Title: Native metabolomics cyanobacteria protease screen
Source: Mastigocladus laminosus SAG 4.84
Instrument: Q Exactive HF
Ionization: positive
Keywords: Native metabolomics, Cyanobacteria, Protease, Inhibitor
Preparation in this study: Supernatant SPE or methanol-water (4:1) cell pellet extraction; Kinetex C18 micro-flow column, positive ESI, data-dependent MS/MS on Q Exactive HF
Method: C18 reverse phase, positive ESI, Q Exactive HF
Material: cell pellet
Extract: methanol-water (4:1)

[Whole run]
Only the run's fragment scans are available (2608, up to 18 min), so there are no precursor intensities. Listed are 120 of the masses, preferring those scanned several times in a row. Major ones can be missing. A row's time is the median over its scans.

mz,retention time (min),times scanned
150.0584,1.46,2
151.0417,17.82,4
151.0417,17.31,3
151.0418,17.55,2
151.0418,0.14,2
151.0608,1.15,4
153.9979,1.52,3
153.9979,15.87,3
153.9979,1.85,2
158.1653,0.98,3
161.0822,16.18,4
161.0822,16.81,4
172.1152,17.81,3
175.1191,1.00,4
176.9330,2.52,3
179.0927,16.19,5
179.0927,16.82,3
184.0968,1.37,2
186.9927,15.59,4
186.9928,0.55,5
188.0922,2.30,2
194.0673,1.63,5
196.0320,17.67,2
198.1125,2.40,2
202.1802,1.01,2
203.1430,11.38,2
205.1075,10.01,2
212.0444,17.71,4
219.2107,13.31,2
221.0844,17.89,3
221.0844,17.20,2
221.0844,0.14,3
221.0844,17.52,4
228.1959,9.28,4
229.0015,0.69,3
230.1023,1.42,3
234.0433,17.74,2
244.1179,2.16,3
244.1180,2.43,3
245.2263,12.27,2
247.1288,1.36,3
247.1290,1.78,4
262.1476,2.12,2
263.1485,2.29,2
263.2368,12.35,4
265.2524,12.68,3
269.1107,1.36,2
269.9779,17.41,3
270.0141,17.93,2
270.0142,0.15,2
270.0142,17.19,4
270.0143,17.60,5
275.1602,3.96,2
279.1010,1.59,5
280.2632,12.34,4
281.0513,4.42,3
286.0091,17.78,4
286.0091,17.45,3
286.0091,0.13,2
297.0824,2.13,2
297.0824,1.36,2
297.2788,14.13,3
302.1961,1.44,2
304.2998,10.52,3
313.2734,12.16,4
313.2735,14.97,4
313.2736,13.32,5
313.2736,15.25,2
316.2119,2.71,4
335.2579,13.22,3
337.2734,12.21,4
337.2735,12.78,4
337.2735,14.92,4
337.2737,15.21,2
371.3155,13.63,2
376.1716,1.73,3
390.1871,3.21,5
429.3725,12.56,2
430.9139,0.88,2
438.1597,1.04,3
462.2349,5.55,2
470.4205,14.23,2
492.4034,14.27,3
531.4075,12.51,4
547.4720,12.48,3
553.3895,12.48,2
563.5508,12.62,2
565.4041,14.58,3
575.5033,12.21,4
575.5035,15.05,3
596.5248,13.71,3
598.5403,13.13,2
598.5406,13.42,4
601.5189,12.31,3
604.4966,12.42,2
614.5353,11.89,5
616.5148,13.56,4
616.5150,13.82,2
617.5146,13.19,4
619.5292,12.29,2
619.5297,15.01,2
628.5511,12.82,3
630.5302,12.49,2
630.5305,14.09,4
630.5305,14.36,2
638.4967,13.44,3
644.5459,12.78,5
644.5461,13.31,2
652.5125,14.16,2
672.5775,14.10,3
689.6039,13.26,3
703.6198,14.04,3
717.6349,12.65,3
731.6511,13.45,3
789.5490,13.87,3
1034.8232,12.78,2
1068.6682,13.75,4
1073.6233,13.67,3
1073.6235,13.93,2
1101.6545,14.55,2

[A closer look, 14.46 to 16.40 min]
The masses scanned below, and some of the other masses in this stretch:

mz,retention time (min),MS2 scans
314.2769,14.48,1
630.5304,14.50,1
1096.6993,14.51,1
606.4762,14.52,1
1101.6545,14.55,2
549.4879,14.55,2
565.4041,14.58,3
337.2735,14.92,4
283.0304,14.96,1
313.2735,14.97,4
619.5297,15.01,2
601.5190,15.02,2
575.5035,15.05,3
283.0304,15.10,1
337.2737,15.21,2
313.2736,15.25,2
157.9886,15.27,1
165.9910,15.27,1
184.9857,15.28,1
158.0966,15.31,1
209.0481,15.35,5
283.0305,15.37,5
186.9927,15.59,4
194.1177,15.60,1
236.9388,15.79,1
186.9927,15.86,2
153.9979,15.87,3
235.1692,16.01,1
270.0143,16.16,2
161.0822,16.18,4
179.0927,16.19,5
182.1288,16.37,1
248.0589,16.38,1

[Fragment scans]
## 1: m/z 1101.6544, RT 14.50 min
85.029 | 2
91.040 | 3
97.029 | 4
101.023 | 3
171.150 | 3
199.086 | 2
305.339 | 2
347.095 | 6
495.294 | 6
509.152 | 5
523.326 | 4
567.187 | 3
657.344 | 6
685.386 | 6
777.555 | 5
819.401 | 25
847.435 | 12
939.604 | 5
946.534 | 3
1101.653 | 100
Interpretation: Neutral losses: C6H10O5 to 939.604. By mass alone: 171.150 C9H19N2O+, 101.023 C4H5O3+, 97.029 C5H5O2+, 91.040 C3H7O3+, 85.029 C4H5O2+.

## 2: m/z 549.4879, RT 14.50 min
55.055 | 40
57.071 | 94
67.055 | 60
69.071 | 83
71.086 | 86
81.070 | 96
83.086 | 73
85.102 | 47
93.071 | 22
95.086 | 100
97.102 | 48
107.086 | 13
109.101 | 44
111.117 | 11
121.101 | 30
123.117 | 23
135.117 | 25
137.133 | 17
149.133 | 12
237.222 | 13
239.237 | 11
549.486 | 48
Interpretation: Ion formula C35H65O4+; adduct and structure open.
Peak assignments: 55.055: C4H7+ | 57.071: C4H9+ | 67.055: C5H7+ | 69.071: C5H9+ | 71.086: C5H11+ | 81.070: C6H9+ | 83.086: C6H11+ | 85.102: C6H13+ | 93.071: C7H9+ | 95.086: C7H11+ | 97.102: C7H13+ | 107.086: C8H11+ | 109.101: C8H13+ | 111.117: C8H15+ | 121.101: C9H13+ | 123.117: C9H15+ | 135.117: C10H15+ | 137.133: C10H17+ | 149.133: C11H17+ | 237.222: C16H29O+ | 239.237: C16H31O+ | 549.486: C35H65O4+ (precursor)

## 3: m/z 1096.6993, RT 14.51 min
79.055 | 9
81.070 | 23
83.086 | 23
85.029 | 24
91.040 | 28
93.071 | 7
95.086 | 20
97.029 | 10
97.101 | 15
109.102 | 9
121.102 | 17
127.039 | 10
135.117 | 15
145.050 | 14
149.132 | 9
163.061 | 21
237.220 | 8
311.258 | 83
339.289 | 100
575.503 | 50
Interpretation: By mass alone: 163.061 C6H11O5+, 145.050 C6H9O4+, 135.117 C10H15+, 127.039 C6H7O3+, 121.102 C9H13+, 109.102 C8H13+, 97.101 C7H13+, 97.029 C5H5O2+, 95.086 C7H11+, 91.040 C3H7O3+, 85.029 C4H5O2+, 83.086 C6H11+, 81.070 C6H9+.

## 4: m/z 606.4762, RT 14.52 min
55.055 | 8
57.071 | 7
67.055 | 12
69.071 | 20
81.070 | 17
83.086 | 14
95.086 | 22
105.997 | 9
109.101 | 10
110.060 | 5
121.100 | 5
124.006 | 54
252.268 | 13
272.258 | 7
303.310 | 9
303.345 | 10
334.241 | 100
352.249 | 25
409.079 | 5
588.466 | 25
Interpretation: Likely formula C33H67NO6S ([M+H]+, ion C33H68NO6S+).
Peak assignments: 55.055: C4H7+ | 57.071: C4H9+ | 67.055: C5H7+ | 69.071: C5H9+ | 81.070: C6H9+ | 83.086: C6H11+ | 95.086: C7H11+ | 105.997: C2H4NO2S+ | 109.101: C8H13+ | 110.060: C6H8NO+ | 124.006: C2H6NO3S+ | 272.258: C16H34NO2+ | 588.466: C33H66NO5S+
Ranked candidates for C33H67NO6S [M+H]+: 7% CC(C)CCCCCCCCCCCC(O)C(=O)NC(CS(=O)(=O)O)C(O)CCCCCCCCCCCC(C)C (in silico) | 4% CCCCCCCCCCCCCCC(O)C(=O)NC(CS(=O)(=O)O)C(O)CCCCCCCCCCCCCC | 89% other

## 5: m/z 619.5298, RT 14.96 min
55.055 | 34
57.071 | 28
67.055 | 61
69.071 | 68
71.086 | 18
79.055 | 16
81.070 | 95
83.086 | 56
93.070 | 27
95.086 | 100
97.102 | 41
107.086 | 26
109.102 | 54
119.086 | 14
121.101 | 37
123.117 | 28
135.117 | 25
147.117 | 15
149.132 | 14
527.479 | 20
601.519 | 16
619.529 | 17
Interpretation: Likely formula C39H70O5 ([M+H]+, ion C39H71O5+).
Peak assignments: 55.055: C4H7+ | 57.071: C4H9+ | 67.055: C5H7+ | 69.071: C5H9+ | 71.086: C5H11+ | 79.055: C6H7+ | 81.070: C6H9+ | 83.086: C6H11+ | 93.070: C7H9+ | 95.086: C7H11+ | 97.102: C7H13+ | 107.086: C8H11+ | 109.102: C8H13+ | 119.086: C9H11+ | 121.101: C9H13+ | 123.117: C9H15+ | 135.117: C10H15+ | 147.117: C11H15+ | 149.132: C11H17+ | 619.529: C39H71O5+ (precursor)

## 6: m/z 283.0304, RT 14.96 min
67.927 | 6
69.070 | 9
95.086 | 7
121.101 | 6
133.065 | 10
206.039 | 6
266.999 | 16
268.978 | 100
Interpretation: Reads as inorganic or metal-containing ion. A better scan would help confirm this.

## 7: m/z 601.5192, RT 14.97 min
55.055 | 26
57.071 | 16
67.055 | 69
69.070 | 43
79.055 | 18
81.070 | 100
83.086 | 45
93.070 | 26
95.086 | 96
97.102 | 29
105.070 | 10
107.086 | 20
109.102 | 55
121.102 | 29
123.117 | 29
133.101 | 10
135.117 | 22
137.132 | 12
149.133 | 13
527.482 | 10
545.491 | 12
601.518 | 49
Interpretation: Appears at about the same time as scan 5, and together they fit one molecule, C39H70O5, as [M+H]+ there and [M+H-H2O]+ here. So this ion is probably C39H69O4+.
Peak assignments: 55.055: C4H7+ | 57.071: C4H9+ | 67.055: C5H7+ | 69.070: C5H9+ | 79.055: C6H7+ | 81.070: C6H9+ | 83.086: C6H11+ | 93.070: C7H9+ | 95.086: C7H11+ | 97.102: C7H13+ | 105.070: C8H9+ | 107.086: C8H11+ | 109.102: C8H13+ | 121.102: C9H13+ | 123.117: C9H15+ | 133.101: C10H13+ | 135.117: C10H15+ | 137.132: C10H17+ | 149.133: C11H17+ | 601.518: C39H69O4+ (precursor)

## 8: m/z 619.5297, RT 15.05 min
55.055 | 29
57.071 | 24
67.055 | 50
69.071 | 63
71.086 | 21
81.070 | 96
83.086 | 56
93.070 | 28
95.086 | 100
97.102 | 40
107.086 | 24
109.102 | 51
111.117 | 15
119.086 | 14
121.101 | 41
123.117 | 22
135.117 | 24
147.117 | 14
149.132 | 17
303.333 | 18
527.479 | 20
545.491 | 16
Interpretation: Likely formula C39H70O5 ([M+H]+, ion C39H71O5+).
Peak assignments: 55.055: C4H7+ | 57.071: C4H9+ | 67.055: C5H7+ | 69.071: C5H9+ | 71.086: C5H11+ | 81.070: C6H9+ | 83.086: C6H11+ | 93.070: C7H9+ | 95.086: C7H11+ | 97.102: C7H13+ | 107.086: C8H11+ | 109.102: C8H13+ | 111.117: C8H15+ | 119.086: C9H11+ | 121.101: C9H13+ | 123.117: C9H15+ | 135.117: C10H15+ | 147.117: C11H15+ | 149.132: C11H17+

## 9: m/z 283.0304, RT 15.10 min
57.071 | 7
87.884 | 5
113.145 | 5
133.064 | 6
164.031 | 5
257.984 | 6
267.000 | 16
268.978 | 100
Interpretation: Reads as inorganic or metal-containing ion. A better scan would help confirm this.

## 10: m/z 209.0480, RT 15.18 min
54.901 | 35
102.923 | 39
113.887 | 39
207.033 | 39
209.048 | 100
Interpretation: Reads as inorganic or metal-containing ion. A better scan would help confirm this.

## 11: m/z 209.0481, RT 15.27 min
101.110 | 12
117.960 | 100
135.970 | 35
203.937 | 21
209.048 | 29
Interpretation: Reads as inorganic or metal-containing ion. A better scan would help confirm this.

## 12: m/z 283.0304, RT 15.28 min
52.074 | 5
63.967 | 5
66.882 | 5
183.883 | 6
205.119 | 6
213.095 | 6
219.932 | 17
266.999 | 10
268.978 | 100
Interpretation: Reads as inorganic or metal-containing ion.

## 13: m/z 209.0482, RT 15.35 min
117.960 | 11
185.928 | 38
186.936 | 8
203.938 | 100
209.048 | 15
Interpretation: Reads as inorganic or metal-containing ion. A better scan would help confirm this.

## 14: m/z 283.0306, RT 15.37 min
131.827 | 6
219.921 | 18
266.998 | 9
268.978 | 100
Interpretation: Reads as inorganic or metal-containing ion.

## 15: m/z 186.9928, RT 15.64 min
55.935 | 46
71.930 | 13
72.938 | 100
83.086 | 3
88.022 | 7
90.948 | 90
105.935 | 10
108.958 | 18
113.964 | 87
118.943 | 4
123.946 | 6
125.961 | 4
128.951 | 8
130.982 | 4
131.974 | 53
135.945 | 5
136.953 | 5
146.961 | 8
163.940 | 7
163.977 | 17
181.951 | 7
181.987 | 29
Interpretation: Reads as inorganic or metal-containing ion.

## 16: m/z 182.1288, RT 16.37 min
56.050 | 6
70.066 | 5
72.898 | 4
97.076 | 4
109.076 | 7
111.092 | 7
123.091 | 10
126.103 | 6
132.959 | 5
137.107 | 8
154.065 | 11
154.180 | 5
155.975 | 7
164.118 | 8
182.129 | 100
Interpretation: Best ion formula, uncertain: C9H16N3O+.
Peak assignments: 56.050: C3H6N+ | 70.066: C4H8N+ | 97.076: C5H9N2+ | 109.076: C6H9N2+ | 111.092: C6H11N2+ | 123.091: C7H11N2+ | 126.103: C6H12N3+ | 137.107: C8H13N2+ | 164.118: C9H14N3+ | 182.129: C9H16N3O+ (precursor)

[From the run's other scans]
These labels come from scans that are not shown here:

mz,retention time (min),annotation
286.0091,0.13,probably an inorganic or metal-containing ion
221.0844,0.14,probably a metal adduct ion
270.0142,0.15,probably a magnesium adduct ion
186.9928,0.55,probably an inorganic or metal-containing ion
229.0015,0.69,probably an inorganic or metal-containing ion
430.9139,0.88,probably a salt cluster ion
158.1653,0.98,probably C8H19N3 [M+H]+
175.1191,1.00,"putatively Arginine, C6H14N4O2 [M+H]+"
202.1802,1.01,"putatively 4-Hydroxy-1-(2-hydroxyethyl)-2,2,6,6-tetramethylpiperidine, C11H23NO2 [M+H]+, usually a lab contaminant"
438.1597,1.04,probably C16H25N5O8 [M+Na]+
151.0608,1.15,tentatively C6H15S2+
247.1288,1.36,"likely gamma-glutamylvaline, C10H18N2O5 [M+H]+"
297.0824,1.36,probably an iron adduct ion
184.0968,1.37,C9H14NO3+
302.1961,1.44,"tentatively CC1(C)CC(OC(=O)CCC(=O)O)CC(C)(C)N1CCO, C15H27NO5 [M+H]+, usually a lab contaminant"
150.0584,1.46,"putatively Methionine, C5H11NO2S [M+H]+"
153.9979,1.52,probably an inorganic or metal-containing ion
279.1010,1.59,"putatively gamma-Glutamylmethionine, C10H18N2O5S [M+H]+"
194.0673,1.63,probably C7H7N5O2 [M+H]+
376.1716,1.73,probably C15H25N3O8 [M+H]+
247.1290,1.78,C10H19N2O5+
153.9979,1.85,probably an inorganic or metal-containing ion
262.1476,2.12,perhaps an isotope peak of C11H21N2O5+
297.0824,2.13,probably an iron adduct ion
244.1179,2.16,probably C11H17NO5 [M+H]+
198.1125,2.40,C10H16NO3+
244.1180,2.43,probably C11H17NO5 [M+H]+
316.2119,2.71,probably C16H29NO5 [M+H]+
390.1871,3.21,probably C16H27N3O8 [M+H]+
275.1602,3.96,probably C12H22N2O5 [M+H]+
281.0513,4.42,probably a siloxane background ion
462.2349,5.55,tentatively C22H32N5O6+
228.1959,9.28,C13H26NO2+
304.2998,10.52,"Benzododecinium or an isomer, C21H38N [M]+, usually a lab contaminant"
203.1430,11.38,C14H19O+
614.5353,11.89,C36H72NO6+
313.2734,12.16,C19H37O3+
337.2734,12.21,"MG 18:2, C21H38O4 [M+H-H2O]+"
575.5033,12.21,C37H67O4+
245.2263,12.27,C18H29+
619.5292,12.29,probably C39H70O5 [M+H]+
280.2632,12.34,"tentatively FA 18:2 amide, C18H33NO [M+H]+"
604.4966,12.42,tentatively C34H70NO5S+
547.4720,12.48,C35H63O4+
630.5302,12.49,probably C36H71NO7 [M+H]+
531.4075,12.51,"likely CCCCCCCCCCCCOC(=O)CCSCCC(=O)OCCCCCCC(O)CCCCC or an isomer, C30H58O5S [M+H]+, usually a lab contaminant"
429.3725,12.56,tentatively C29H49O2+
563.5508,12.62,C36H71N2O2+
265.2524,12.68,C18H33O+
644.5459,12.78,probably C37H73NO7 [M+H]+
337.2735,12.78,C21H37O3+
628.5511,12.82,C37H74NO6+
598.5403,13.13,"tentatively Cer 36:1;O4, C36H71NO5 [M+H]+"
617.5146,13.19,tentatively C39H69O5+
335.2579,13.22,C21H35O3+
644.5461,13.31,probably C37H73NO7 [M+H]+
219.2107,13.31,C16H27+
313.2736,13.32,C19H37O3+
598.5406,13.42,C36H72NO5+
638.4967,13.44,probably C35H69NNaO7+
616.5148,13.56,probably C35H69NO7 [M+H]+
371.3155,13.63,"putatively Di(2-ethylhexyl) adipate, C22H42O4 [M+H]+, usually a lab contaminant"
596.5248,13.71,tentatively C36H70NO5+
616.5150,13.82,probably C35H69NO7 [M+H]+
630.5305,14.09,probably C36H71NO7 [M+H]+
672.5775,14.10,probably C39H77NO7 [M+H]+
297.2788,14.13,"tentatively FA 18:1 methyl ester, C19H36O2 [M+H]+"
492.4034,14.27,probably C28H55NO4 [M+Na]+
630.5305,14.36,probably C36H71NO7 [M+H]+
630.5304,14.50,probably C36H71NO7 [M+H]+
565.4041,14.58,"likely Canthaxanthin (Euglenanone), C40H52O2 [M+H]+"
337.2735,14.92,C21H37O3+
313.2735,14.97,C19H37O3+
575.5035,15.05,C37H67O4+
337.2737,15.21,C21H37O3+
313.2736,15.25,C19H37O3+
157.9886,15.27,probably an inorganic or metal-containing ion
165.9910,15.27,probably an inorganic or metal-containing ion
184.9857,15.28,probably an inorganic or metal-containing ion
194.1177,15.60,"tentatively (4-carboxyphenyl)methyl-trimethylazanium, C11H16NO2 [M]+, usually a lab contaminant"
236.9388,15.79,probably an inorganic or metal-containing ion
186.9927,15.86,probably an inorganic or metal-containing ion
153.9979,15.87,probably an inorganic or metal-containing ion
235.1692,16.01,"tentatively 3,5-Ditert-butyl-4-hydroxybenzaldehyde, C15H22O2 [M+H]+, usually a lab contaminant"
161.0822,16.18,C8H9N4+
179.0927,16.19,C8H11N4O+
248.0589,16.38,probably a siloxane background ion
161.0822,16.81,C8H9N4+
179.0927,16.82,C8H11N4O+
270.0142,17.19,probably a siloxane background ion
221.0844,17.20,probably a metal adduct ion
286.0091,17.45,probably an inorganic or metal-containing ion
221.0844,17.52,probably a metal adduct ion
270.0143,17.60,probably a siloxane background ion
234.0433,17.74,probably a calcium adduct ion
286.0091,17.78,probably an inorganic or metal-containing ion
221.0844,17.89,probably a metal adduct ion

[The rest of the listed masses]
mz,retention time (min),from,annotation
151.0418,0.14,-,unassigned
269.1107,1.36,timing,probably [M+Na]+ of the molecule that gives 247.1288 (likely gamma-glutamylvaline)
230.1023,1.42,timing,probably [M+H-NH3]+ of the molecule that gives 247.1288 (likely gamma-glutamylvaline)
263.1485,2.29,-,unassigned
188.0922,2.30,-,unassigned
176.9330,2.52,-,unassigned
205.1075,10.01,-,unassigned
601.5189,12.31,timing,probably [M+H-H2O]+ of the molecule that gives 619.5292 (C39H70O5)
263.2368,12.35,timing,probably [M+H-NH3]+ of the molecule that gives 280.2632 (tentatively FA 18:2 amide)
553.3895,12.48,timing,"probably [M+Na]+ of the molecule that gives 531.4075 (likely CCCCCCCCCCCCOC(=O)CCSCCC(=O)OCCCCCCC(O)CCCCC or an isomer), usually a lab contaminant"
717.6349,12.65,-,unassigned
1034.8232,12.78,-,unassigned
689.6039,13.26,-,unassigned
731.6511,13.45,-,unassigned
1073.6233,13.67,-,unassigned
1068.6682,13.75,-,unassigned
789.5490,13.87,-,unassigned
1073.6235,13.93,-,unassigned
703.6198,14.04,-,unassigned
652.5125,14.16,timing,probably [M+Na]+ of the molecule that gives 630.5305 (C36H71NO7)
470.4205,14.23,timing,probably [M+H]+ of the molecule that gives 492.4034 (C28H55NO4)
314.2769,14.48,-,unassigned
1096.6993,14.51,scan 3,unassigned
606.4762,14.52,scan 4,probably C33H67NO6S [M+H]+
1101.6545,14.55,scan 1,unassigned
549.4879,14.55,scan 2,C35H65O4+
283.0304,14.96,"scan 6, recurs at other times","probably an inorganic or metal-containing ion (perhaps background, or a peak's tail)"
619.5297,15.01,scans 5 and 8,probably C39H70O5 [M+H]+
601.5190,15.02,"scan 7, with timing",probably [M+H-H2O]+ of the molecule that gives 619.5297 (C39H70O5)
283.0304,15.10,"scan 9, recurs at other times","probably an inorganic or metal-containing ion (perhaps background, or a peak's tail)"
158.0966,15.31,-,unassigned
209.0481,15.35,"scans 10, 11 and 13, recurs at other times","probably an inorganic or metal-containing ion (perhaps background, or a peak's tail)"
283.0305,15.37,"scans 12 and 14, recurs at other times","probably an inorganic or metal-containing ion (perhaps background, or a peak's tail)"
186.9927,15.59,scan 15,probably an inorganic or metal-containing ion
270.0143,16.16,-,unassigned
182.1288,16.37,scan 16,tentatively C9H16N3O+
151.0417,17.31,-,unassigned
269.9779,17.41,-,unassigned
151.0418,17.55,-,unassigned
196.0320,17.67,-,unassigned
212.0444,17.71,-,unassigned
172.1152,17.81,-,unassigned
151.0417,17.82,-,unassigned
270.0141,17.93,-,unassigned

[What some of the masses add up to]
- At 1.36 min, 3 masses probably come from one molecule, likely gamma-glutamylvaline (C10H18N2O5): 247.1288 [M+H]+, 269.1107 [M+Na]+ and 230.1023 [M+H-NH3]+.
- At 12.29 min, 2 masses probably come from one molecule, C39H70O5: 619.5292 [M+H]+ and 601.5189 [M+H-H2O]+.
- At 12.34 min, 2 masses probably come from one molecule, tentatively FA 18:2 amide (C18H33NO): 280.2632 [M+H]+ and 263.2368 [M+H-NH3]+.
- At 12.51 min, 2 masses probably come from one molecule, likely CCCCCCCCCCCCOC(=O)CCSCCC(=O)OCCCCCCC(O)CCCCC or an isomer (C30H58O5S), usually a lab contaminant: 531.4075 [M+H]+ and 553.3895 [M+Na]+.
- At 14.09 min, 2 masses probably come from one molecule, C36H71NO7: 630.5305 [M+H]+ and 652.5125 [M+Na]+.
- At 14.27 min, 2 masses probably come from one molecule, C28H55NO4: 492.4034 [M+Na]+ and 470.4205 [M+H]+.
- At 15.01 min, 2 masses probably come from one molecule, C39H70O5: 619.5297 [M+H]+ and 601.5190 [M+H-H2O]+.